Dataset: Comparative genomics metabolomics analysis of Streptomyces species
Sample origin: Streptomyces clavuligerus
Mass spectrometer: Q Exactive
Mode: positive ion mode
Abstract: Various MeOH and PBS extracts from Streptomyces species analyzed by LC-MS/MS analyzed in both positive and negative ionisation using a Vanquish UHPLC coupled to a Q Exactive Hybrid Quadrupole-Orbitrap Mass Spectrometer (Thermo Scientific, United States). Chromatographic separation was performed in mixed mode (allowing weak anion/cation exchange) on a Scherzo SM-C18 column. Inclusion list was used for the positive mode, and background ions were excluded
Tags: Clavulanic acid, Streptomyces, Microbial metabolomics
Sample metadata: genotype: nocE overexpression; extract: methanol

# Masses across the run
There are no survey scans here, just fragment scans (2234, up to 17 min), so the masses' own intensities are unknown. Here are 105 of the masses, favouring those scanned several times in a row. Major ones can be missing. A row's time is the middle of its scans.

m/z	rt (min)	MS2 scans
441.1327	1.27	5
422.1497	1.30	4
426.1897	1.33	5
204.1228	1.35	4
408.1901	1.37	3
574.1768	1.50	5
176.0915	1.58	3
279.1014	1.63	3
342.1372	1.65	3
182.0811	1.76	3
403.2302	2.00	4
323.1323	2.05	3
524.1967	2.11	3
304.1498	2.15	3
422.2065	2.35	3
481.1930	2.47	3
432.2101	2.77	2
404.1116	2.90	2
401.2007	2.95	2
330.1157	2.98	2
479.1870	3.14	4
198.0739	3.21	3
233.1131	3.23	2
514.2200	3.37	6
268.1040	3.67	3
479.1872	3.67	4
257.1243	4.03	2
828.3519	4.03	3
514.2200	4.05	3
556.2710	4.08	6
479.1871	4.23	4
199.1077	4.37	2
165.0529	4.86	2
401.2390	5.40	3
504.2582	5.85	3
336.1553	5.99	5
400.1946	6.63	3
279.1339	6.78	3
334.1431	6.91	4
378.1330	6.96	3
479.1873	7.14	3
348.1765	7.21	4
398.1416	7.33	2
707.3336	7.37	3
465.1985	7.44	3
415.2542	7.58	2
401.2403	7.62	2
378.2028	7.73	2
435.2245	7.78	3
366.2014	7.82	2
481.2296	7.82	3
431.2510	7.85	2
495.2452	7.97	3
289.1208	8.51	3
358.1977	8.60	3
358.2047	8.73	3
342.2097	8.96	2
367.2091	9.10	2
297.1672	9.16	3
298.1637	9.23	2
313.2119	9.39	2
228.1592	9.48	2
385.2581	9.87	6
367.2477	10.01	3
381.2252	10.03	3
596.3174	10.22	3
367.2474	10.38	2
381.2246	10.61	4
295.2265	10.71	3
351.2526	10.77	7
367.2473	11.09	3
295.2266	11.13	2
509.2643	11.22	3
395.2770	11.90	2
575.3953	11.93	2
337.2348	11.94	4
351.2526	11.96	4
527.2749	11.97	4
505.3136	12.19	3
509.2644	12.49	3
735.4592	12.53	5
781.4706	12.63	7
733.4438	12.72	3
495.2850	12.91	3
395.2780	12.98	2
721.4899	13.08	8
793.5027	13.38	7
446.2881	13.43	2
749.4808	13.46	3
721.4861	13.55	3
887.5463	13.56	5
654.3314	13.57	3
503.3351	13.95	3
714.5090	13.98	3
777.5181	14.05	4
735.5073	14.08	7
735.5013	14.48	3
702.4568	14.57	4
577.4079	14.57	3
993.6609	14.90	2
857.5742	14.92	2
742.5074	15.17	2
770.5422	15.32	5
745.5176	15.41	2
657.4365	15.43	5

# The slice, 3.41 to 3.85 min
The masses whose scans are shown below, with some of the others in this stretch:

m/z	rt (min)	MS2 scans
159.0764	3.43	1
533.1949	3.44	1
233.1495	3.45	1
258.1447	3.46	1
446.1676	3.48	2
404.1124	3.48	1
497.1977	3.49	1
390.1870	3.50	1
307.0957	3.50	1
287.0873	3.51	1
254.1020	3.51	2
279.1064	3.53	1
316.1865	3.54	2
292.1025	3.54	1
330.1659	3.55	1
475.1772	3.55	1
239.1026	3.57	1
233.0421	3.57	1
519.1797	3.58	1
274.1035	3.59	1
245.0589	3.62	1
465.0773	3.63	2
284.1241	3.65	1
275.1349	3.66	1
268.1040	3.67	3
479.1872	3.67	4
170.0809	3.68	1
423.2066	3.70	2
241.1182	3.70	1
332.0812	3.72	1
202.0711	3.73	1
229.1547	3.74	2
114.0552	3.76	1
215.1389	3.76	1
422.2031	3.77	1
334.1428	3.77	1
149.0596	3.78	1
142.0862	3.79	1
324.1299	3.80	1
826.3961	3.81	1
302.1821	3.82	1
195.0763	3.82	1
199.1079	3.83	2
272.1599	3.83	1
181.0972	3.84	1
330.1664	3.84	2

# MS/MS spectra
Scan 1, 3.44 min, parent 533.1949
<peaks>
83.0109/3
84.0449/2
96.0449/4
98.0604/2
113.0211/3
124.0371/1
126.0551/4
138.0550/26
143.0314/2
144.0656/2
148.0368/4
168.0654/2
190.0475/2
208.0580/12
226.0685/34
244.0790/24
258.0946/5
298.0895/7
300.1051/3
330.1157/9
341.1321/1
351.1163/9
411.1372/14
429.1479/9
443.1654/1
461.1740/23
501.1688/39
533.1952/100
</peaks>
Ion C20H34N2NaO13+, likely [M+Na]+ of C20H34N2O13; structure open. Likely class: Organooxygen compounds.
Peak formulas, by exact mass: 533.1952 precursor | 501.1688 C19H30N2NaO12+ (loss of CH4O) | 461.1740 C17H30N2NaO11+ (loss of C3H4O2) | 429.1479 C16H26N2NaO10+ | 411.1372 C16H24N2NaO9+ | 351.1163 C14H20N2NaO7+ | 330.1157 C12H21NNaO8+ | 300.1051 C11H19NNaO7+ | 298.0895 C11H17NNaO7+ | 258.0946 C9H17NNaO6+ | 244.0790 C8H15NNaO6+ | 226.0685 C8H13NNaO5+ | 208.0580 C8H11NNaO4+ | 190.0475 C8H9NNaO3+ | 168.0654 C8H10NO3+ | 148.0368 C6H7NNaO2+ | 144.0656 C6H10NO3+ | 143.0314 C4H8NaO4+ | 138.0550 C7H8NO2+ | 126.0551 C6H8NO2+ | 113.0211 C3H6NaO3+ | 98.0604 C5H8NO+ | 96.0449 C5H6NO+ | 84.0449 C4H6NO+ | 83.0109 C2H4NaO2+
Chance of each structure for C20H34N2O13 [M+Na]+: 18% COC1OC(CO)C(OC2OC(CO)C(O)C(O)C2NC(C)=O)C(OC(C)C(=O)O)C1NC(C)=O (in silico) | 82% none of these

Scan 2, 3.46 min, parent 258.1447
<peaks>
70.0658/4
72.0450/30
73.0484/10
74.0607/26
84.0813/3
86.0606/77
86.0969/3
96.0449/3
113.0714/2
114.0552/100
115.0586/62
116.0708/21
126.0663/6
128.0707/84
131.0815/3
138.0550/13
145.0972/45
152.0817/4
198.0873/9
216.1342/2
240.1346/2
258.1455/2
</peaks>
Ion C11H20N3O4+, likely [M+H]+ of C11H19N3O4; structure open. Likely class: Carboxylic acids and derivatives.
Peak formulas, by exact mass: 258.1455 precursor | 198.0873 C8H12N3O3+ (loss of C3H8O) | 152.0817 C7H10N3O+ | 145.0972 C6H13N2O2+ | 138.0550 C7H8NO2+ | 128.0707 C6H10NO2+ | 126.0663 C5H8N3O+ | 116.0708 C5H10NO2+ | 114.0552 C5H8NO2+ | 86.0606 C4H8NO+ | 74.0607 C3H8NO+ | 72.0450 C3H6NO+

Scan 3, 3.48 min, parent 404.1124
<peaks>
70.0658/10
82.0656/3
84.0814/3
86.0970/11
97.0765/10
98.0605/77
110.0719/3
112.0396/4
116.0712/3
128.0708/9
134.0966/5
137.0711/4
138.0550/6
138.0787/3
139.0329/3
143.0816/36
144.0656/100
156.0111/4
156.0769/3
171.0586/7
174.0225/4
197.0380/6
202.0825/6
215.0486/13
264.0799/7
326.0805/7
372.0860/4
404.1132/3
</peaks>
Ion C15H22N3O8S+, likely [M+H]+ of C15H21N3O8S; structure open.
Peak formulas, by exact mass: 404.1132 precursor | 326.0805 C13H16N3O5S+ (loss of C2H6O3) | 264.0799 C12H14N3O2S+ | 215.0486 C8H11N2O3S+ | 202.0825 C7H12N3O4+ | 197.0380 C8H9N2O2S+ | 171.0586 C7H11N2OS+ | 156.0111 C6H6NO2S+ | 144.0656 C6H10NO3+ | 143.0816 C6H11N2O2+ | 138.0550 C7H8NO2+ | 134.0966 C9H12N+ | 128.0708 C6H10NO2+ | 98.0605 C5H8NO+ | 97.0765 C5H9N2+ | 86.0970 C5H12N+ | 70.0658 C4H8N+
Chance of each structure for C15H21N3O8S [M+H]+: 44% COC1(NC(=O)CCCC(N)C(=O)O)C(=O)N2C(C(=O)O)=C(CO)CSC21 | 56% none of these

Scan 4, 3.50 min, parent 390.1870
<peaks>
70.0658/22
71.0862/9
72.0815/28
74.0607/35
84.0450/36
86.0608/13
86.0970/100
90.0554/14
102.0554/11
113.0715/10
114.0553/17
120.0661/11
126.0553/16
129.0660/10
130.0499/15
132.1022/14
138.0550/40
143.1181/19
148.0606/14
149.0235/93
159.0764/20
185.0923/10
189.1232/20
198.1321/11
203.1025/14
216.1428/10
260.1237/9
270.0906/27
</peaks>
By mass alone: 159.0764 C6H11N2O3+, 148.0606 C5H10NO4+, 143.1181 C7H15N2O+, 138.0550 C7H8NO2+, 132.1022 C6H14NO2+, 130.0499 C5H8NO3+, 129.0660 C5H9N2O2+, 126.0553 C6H8NO2+, 120.0661 C4H10NO3+, 114.0553 C5H8NO2+, 113.0715 C5H9N2O+, 102.0554 C4H8NO2+, 90.0554 C3H8NO2+, 86.0970 C5H12N+, 86.0608 C4H8NO+, 84.0450 C4H6NO+, 74.0607 C3H8NO+, 72.0815 C4H10N+, 71.0862 C5H11+, 70.0658 C4H8N+. Commonly read as 86.0970 (leucine or isoleucine immonium), 84.0450 (glutamate or glutamine fragment), 70.0658 (proline immonium), though other structures fit. No formula scored well. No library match.

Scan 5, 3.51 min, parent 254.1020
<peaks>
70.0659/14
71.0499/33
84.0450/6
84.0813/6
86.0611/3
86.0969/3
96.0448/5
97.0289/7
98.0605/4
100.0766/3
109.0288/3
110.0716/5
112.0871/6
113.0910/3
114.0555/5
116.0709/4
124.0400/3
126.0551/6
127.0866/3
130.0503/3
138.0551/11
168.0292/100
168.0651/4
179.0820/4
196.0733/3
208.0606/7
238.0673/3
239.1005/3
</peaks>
Ion C12H16NO5+, likely [M+H]+ of C12H15NO5; structure open.
Peak formulas, by exact mass: 208.0606 C10H10NO4+ (loss of C2H6O) | 168.0292 C7H6NO4+ (loss of C5H10O) | 138.0551 C7H8NO2+ | 126.0551 C6H8NO2+ | 116.0709 C5H10NO2+ | 114.0555 C5H8NO2+ | 97.0289 C5H5O2+ | 96.0448 C5H6NO+ | 84.0813 C5H10N+ | 84.0450 C4H6NO+ | 71.0499 C4H7O+ | 70.0659 C4H8N+

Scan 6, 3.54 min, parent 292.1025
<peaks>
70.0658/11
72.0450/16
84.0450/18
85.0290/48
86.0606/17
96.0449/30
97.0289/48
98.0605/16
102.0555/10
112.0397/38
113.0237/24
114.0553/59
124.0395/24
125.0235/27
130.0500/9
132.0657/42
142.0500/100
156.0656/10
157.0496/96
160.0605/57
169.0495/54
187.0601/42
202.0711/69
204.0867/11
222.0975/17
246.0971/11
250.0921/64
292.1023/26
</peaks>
Composition C11H18NO8+; not identified further.
Peak formulas, by exact mass: 292.1023 precursor | 250.0921 C9H16NO7+ (loss of C2H2O) | 246.0971 C10H16NO6+ (loss of CH2O2) | 222.0975 C8H16NO6+ (loss of C3H2O2) | 204.0867 C8H14NO5+ (loss of C3H4O3) | 202.0711 C8H12NO5+ (loss of C3H6O3) | 187.0601 C8H11O5+ | 169.0495 C8H9O4+ | 160.0605 C6H10NO4+ | 157.0496 C7H9O4+ | 156.0656 C7H10NO3+ | 142.0500 C6H8NO3+ | 132.0657 C5H10NO3+ | 130.0500 C5H8NO3+ | 125.0235 C6H5O3+ | 124.0395 C6H6NO2+ | 114.0553 C5H8NO2+ | 113.0237 C5H5O3+ | 112.0397 C5H6NO2+ | 102.0555 C4H8NO2+ | 98.0605 C5H8NO+ | 97.0289 C5H5O2+ | 96.0449 C5H6NO+ | 86.0606 C4H8NO+ | 85.0290 C4H5O2+ | 84.0450 C4H6NO+ | 72.0450 C3H6NO+ | 70.0658 C4H8N+

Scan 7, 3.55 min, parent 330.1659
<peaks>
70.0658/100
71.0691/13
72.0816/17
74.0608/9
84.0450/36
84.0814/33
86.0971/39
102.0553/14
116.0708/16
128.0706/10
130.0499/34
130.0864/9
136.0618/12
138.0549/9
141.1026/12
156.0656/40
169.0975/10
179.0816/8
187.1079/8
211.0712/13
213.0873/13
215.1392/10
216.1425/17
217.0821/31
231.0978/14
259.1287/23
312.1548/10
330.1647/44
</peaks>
Ion C14H24N3O6+, likely [M+H]+ of C14H23N3O6; structure open.
Peak formulas, by exact mass: 330.1647 precursor | 312.1548 C14H22N3O5+ (loss of H2O) | 259.1287 C11H19N2O5+ (loss of C3H5NO) | 231.0978 C9H15N2O5+ (loss of C5H9NO) | 217.0821 C8H13N2O5+ | 215.1392 C10H19N2O3+ | 213.0873 C9H13N2O4+ | 211.0712 C9H11N2O4+ | 187.1079 C8H15N2O3+ | 179.0816 C9H11N2O2+ | 169.0975 C8H13N2O2+ | 156.0656 C7H10NO3+ | 141.1026 C7H13N2O+ | 138.0549 C7H8NO2+ | 130.0864 C6H12NO2+ | 130.0499 C5H8NO3+ | 128.0706 C6H10NO2+ | 116.0708 C5H10NO2+ | 102.0553 C4H8NO2+ | 86.0971 C5H12N+ | 84.0814 C5H10N+ | 84.0450 C4H6NO+ | 74.0608 C3H8NO+ | 72.0816 C4H10N+ | 70.0658 C4H8N+

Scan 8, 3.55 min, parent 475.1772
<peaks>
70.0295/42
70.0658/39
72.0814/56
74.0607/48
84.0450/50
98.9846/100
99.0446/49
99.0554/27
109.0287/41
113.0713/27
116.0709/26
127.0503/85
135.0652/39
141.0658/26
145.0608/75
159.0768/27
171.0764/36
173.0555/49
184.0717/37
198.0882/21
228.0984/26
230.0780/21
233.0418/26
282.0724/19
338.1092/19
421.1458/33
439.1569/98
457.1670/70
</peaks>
Neutral losses: H2O to 457.1670, 2 H2O to 439.1569, 3 H2O to 421.1458. By mass alone: 173.0555 C6H9N2O4+, 171.0764 C7H11N2O3+, 159.0768 C6H11N2O3+, 145.0608 C5H9N2O3+, 141.0658 C6H9N2O2+, 127.0503 C5H7N2O2+, 116.0709 C5H10NO2+, 113.0713 C5H9N2O+, 109.0287 C6H5O2+, 99.0554 C4H7N2O+, 99.0446 C5H7O2+, 84.0450 C4H6NO+, 74.0607 C3H8NO+, 72.0814 C4H10N+, 70.0658 C4H8N+, 70.0295 C3H4NO+. Commonly read as 84.0450 (glutamate or glutamine fragment), 70.0658 (proline immonium), though other structures fit. No formula scored well. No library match.

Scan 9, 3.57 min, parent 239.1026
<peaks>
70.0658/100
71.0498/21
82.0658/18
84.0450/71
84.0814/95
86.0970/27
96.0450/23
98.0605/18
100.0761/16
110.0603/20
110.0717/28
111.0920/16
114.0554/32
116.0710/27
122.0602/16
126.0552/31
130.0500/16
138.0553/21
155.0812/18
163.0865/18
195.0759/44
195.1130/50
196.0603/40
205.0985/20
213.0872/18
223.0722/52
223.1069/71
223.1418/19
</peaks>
Composition C11H15N2O4+; not identified further.
Peak formulas, by exact mass: 223.0722 C10H11N2O4+ (loss of CH4) | 213.0872 C9H13N2O4+ (loss of C2H2) | 196.0603 C9H10NO4+ (loss of C2H5N) | 195.1130 C10H15N2O2+ (loss of CO2) | 195.0759 C9H11N2O3+ (loss of C2H4O) | 163.0865 C9H11N2O+ (loss of C2H4O3) | 155.0812 C7H11N2O2+ (loss of C4H4O2) | 138.0553 C7H8NO2+ | 130.0500 C5H8NO3+ | 126.0552 C6H8NO2+ | 122.0602 C7H8NO+ | 116.0710 C5H10NO2+ | 114.0554 C5H8NO2+ | 111.0920 C6H11N2+ | 110.0603 C6H8NO+ | 100.0761 C5H10NO+ | 98.0605 C5H8NO+ | 96.0450 C5H6NO+ | 86.0970 C5H12N+ | 84.0814 C5H10N+ | 84.0450 C4H6NO+ | 82.0658 C5H8N+ | 71.0498 C4H7O+ | 70.0658 C4H8N+

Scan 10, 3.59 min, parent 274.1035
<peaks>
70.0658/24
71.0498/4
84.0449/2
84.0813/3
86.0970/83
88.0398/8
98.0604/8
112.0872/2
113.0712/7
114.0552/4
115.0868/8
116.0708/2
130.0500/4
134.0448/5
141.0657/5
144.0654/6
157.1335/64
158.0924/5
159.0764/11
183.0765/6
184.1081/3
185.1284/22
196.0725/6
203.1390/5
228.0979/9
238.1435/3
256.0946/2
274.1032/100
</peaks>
Neutral losses: CH2O2 to 228.0979. By mass alone: 159.0764 C6H11N2O3+, 158.0924 C6H12N3O2+, 144.0654 C6H10NO3+, 141.0657 C6H9N2O2+, 130.0500 C5H8NO3+, 115.0868 C5H11N2O+, 114.0552 C5H8NO2+, 113.0712 C5H9N2O+, 98.0604 C5H8NO+, 88.0398 C3H6NO2+, 86.0970 C5H12N+, 70.0658 C4H8N+. Commonly read as 86.0970 (leucine or isoleucine immonium), 70.0658 (proline immonium), though other structures fit. No formula scored well. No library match.

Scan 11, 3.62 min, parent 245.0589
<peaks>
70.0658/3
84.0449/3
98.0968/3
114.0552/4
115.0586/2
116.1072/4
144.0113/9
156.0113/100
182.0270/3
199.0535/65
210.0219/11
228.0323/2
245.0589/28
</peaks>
Ion C9H13N2O4S+, likely [M+H]+ of C9H12N2O4S; structure open. Likely class: Carboxylic acids and derivatives.
Peak formulas, by exact mass: 245.0589 precursor | 210.0219 C9H8NO3S+ (loss of H2O + NH3) | 199.0535 C8H11N2O2S+ (loss of CH2O2) | 156.0113 C6H6NO2S+ (loss of C3H7NO2) | 144.0113 C5H6NO2S+ | 114.0552 C5H8NO2+

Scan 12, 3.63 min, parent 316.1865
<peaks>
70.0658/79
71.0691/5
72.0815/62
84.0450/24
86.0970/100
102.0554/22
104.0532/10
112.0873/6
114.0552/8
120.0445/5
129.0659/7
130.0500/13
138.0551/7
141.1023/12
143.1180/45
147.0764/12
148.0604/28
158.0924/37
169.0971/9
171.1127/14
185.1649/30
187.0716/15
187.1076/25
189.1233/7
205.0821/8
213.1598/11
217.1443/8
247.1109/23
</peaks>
Ion C14H26N3O5+, likely [M+H]+ of C14H25N3O5; structure open.
Peak formulas, by exact mass: 217.1443 C11H21O4+ (loss of C3H5N3O) | 213.1598 C11H21N2O2+ | 205.0821 C7H13N2O5+ | 189.1233 C8H17N2O3+ | 187.1076 C8H15N2O3+ | 187.0716 C7H11N2O4+ | 185.1649 C10H21N2O+ | 171.1127 C8H15N2O2+ | 169.0971 C8H13N2O2+ | 158.0924 C6H12N3O2+ | 148.0604 C5H10NO4+ | 147.0764 C5H11N2O3+ | 143.1180 C7H15N2O+ | 141.1023 C7H13N2O+ | 138.0551 C7H8NO2+ | 130.0500 C5H8NO3+ | 129.0659 C5H9N2O2+ | 120.0445 C7H6NO+ | 114.0552 C5H8NO2+ | 112.0873 C5H10N3+ | 102.0554 C4H8NO2+ | 86.0970 C5H12N+ | 84.0450 C4H6NO+ | 72.0815 C4H10N+ | 70.0658 C4H8N+

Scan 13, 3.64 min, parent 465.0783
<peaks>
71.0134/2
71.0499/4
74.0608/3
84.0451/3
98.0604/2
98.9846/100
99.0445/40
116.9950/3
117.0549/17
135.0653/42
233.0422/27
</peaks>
Composition C10H27O16P2+; not identified further. Likely class: Organic phosphoric acids and derivatives.
Peak formulas, by exact mass: 233.0422 C5H14O8P+ | 135.0653 C5H11O4+ | 117.0549 C5H9O3+ | 99.0445 C5H7O2+ | 98.9846 H4O4P+

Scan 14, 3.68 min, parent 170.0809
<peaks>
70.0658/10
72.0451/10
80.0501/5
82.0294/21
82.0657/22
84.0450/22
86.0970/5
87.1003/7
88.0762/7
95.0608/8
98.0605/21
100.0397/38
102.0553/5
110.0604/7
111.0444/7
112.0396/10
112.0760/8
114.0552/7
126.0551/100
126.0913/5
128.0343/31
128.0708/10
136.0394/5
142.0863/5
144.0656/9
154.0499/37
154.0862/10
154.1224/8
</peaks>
Composition C8H12NO3+; not identified further.
Peak formulas, by exact mass: 154.0499 C7H8NO3+ (loss of CH4) | 144.0656 C6H10NO3+ (loss of C2H2) | 142.0863 C7H12NO2+ (loss of CO) | 136.0394 C7H6NO2+ | 128.0708 C6H10NO2+ (loss of C2H2O) | 128.0343 C5H6NO3+ (loss of C3H6) | 126.0913 C7H12NO+ (loss of CO2) | 126.0551 C6H8NO2+ (loss of C2H4O) | 114.0552 C5H8NO2+ (loss of C3H4O) | 112.0760 C6H10NO+ (loss of C2H2O2) | 112.0396 C5H6NO2+ (loss of C3H6O) | 111.0444 C6H7O2+ (loss of C2H5NO) | 110.0604 C6H8NO+ (loss of C2H4O2) | 102.0553 C4H8NO2+ (loss of C4H4O) | 100.0397 C4H6NO2+ (loss of C4H6O) | 98.0605 C5H8NO+ (loss of C3H4O2) | 88.0762 C4H10NO+ (loss of C4H2O2) | 86.0970 C5H12N+ (loss of C3O3) | 84.0450 C4H6NO+ (loss of C4H6O2) | 82.0657 C5H8N+ (loss of C3H4O3) | 82.0294 C4H4NO+ (loss of C4H8O2) | 80.0501 C5H6N+ (loss of C3H6O3) | 72.0451 C3H6NO+ (loss of C5H6O2) | 70.0658 C4H8N+

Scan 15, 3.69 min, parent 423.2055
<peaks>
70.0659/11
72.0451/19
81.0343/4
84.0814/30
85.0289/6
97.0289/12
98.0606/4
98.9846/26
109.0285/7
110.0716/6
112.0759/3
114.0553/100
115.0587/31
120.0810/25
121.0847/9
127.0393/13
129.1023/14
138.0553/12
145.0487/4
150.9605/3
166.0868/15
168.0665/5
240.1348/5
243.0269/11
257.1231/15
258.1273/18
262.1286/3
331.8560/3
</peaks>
By mass alone: 166.0868 C9H12NO2+, 138.0553 C7H8NO2+, 129.1023 C6H13N2O+, 127.0393 C6H7O3+, 120.0810 C8H10N+, 114.0553 C5H8NO2+, 110.0716 C5H8N3+, 109.0285 C6H5O2+, 97.0289 C5H5O2+, 85.0289 C4H5O2+, 84.0814 C5H10N+, 72.0451 C3H6NO+, 70.0659 C4H8N+. Commonly read as 120.0810 (phenylalanine immonium), 84.0814 (lysine or pipecolate immonium), though other structures fit. No formula scored well. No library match.

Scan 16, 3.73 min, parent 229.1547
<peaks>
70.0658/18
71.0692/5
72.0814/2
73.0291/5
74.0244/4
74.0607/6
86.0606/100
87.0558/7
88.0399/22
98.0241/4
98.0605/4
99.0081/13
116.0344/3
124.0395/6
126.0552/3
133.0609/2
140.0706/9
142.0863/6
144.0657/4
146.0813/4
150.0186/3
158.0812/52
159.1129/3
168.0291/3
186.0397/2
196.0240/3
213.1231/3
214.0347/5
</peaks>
Composition C11H21N2O3+; not identified further. May be an in-source fragment.
Peak formulas, by exact mass: 158.0812 C7H12NO3+ (loss of C4H9N) | 146.0813 C6H12NO3+ (loss of C5H9N) | 144.0657 C6H10NO3+ (loss of C5H11N) | 142.0863 C7H12NO2+ (loss of C4H9NO) | 140.0706 C7H10NO2+ (loss of C4H11NO) | 124.0395 C6H6NO2+ | 99.0081 C4H3O3+ | 98.0241 C4H4NO2+ | 88.0399 C3H6NO2+ | 87.0558 C3H7N2O+ | 86.0606 C4H8NO+ | 74.0607 C3H8NO+ | 74.0244 C2H4NO2+ | 73.0291 C3H5O2+ | 70.0658 C4H8N+

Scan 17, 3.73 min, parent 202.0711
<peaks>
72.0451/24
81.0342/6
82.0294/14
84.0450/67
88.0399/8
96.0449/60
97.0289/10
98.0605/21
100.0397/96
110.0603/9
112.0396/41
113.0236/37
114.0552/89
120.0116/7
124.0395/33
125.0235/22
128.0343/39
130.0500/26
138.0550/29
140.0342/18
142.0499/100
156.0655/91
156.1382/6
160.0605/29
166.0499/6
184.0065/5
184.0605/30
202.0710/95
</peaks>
Composition C8H12NO5+; not identified further.
Peak formulas, by exact mass: 202.0710 precursor | 184.0605 C8H10NO4+ (loss of H2O) | 166.0499 C8H8NO3+ (loss of 2 H2O) | 160.0605 C6H10NO4+ (loss of C2H2O) | 156.0655 C7H10NO3+ (loss of CH2O2) | 142.0499 C6H8NO3+ (loss of C2H4O2) | 140.0342 C6H6NO3+ (loss of C2H6O2) | 138.0550 C7H8NO2+ (loss of CH2O2 + H2O) | 130.0500 C5H8NO3+ (loss of C3H4O2) | 128.0343 C5H6NO3+ (loss of C3H6O2) | 125.0235 C6H5O3+ (loss of C2H7NO2) | 124.0395 C6H6NO2+ (loss of C2H6O3) | 114.0552 C5H8NO2+ (loss of C3H4O3) | 113.0236 C5H5O3+ (loss of C3H7NO2) | 112.0396 C5H6NO2+ (loss of C3H6O3) | 110.0603 C6H8NO+ (loss of C2H4O4) | 100.0397 C4H6NO2+ | 98.0605 C5H8NO+ | 97.0289 C5H5O2+ | 96.0449 C5H6NO+ | 88.0399 C3H6NO2+ | 84.0450 C4H6NO+ | 82.0294 C4H4NO+ | 81.0342 C5H5O+ | 72.0451 C3H6NO+

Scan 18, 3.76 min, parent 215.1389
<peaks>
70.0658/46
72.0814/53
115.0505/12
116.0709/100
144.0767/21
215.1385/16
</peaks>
[M+H]+ of C10H18N2O3. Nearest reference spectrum Valylproline, CC(C)C(N)C(=O)N1CCCC1C(=O)O; the fit is partial, so an isomer is as likely. Belongs to Organic acids and derivatives / Carboxylic acids and derivatives.
Peak formulas, by exact mass: 215.1385 precursor | 116.0709 C5H10NO2+ (loss of C5H9NO) | 72.0814 C4H10N+ | 70.0658 C4H8N+

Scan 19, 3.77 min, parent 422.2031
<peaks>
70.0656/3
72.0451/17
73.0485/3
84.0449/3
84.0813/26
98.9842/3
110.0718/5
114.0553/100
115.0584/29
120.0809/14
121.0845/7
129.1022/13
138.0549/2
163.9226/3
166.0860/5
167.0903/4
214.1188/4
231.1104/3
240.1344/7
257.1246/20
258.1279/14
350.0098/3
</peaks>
Best ion formula, uncertain: C19H28N5O6+. This spectrum alone may not be enough to confirm it.
Peak formulas, by exact mass: 257.1246 C10H17N4O4+ | 240.1344 C11H18N3O3+ | 166.0860 C9H12NO2+ | 129.1022 C6H13N2O+ | 120.0809 C8H10N+ | 114.0553 C5H8NO2+ | 110.0718 C5H8N3+ | 84.0813 C5H10N+ | 72.0451 C3H6NO+

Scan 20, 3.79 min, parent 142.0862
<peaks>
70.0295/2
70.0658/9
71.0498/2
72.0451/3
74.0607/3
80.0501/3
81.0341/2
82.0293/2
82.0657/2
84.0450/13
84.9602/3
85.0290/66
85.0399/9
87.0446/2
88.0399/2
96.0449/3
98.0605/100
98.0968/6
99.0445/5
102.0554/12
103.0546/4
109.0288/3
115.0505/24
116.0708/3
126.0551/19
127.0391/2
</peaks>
Composition C7H12NO2+; not identified further.
Peak formulas, by exact mass: 126.0551 C6H8NO2+ (loss of CH4) | 102.0554 C4H8NO2+ (loss of C3H4) | 99.0445 C5H7O2+ (loss of C2H5N) | 98.0968 C6H12N+ (loss of CO2) | 98.0605 C5H8NO+ (loss of C2H4O) | 85.0290 C4H5O2+ (loss of C3H7N) | 84.0450 C4H6NO+ (loss of C3H6O) | 70.0658 C4H8N+ (loss of C3H4O2)

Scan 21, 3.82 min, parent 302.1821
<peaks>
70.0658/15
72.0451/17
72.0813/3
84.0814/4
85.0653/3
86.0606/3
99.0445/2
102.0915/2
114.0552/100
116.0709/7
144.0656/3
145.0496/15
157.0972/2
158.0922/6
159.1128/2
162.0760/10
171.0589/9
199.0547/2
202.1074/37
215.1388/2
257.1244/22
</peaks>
Ion C12H24N5O4+, likely [M+H]+ of C12H23N5O4; structure open. Likely class: Carboxylic acids and derivatives. A better scan would help confirm this.
Peak formulas, by exact mass: 257.1244 C10H17N4O4+ (loss of C2H7N) | 202.1074 C9H16NO4+ | 162.0760 C6H12NO4+ | 158.0922 C6H12N3O2+ | 145.0496 C6H9O4+ | 116.0709 C5H10NO2+ | 114.0552 C5H8NO2+ | 84.0814 C5H10N+ | 72.0451 C3H6NO+ | 70.0658 C4H8N+

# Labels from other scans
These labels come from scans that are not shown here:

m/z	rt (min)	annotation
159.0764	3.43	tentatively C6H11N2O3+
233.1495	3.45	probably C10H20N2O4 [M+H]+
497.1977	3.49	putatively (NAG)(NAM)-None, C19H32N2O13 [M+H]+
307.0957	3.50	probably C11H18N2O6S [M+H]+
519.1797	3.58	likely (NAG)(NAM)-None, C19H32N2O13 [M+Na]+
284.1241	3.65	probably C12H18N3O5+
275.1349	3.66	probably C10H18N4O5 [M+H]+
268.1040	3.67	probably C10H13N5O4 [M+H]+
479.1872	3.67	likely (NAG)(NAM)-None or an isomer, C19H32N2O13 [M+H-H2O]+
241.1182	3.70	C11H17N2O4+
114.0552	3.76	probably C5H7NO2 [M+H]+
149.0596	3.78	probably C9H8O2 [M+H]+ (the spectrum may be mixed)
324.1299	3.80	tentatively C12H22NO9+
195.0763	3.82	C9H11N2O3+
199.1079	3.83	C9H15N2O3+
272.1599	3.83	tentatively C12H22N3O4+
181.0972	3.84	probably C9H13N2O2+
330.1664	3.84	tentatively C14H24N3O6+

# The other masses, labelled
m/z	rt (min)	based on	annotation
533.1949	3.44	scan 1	probably C20H34N2O13 [M+Na]+
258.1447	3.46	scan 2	probably C11H19N3O4 [M+H]+
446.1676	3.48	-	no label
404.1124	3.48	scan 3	probably C15H21N3O8S [M+H]+
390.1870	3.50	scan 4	no label
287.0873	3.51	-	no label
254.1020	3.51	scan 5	probably C12H15NO5 [M+H]+
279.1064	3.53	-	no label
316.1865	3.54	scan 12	probably C14H25N3O5 [M+H]+
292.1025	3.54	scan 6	C11H18NO8+
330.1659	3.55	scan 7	probably C14H23N3O6 [M+H]+
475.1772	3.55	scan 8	no label
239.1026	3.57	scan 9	C11H15N2O4+
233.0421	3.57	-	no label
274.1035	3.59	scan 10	no label
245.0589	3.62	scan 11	probably C9H12N2O4S [M+H]+
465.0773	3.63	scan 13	C10H27O16P2+
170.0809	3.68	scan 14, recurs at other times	C8H12NO3+ (perhaps background, or a peak's tail)
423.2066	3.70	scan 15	no label
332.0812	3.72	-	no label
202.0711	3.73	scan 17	C8H12NO5+
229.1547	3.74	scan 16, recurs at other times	C11H21N2O3+ (perhaps background, or a peak's tail)
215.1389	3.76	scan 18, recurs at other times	tentatively Valylproline or an isomer, C10H18N2O3 [M+H]+ (perhaps background, or a peak's tail)
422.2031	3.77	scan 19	tentatively C19H28N5O6+
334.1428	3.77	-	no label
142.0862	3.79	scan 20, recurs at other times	C7H12NO2+ (perhaps background, or a peak's tail)
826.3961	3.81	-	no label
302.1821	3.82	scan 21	probably C12H23N5O4 [M+H]+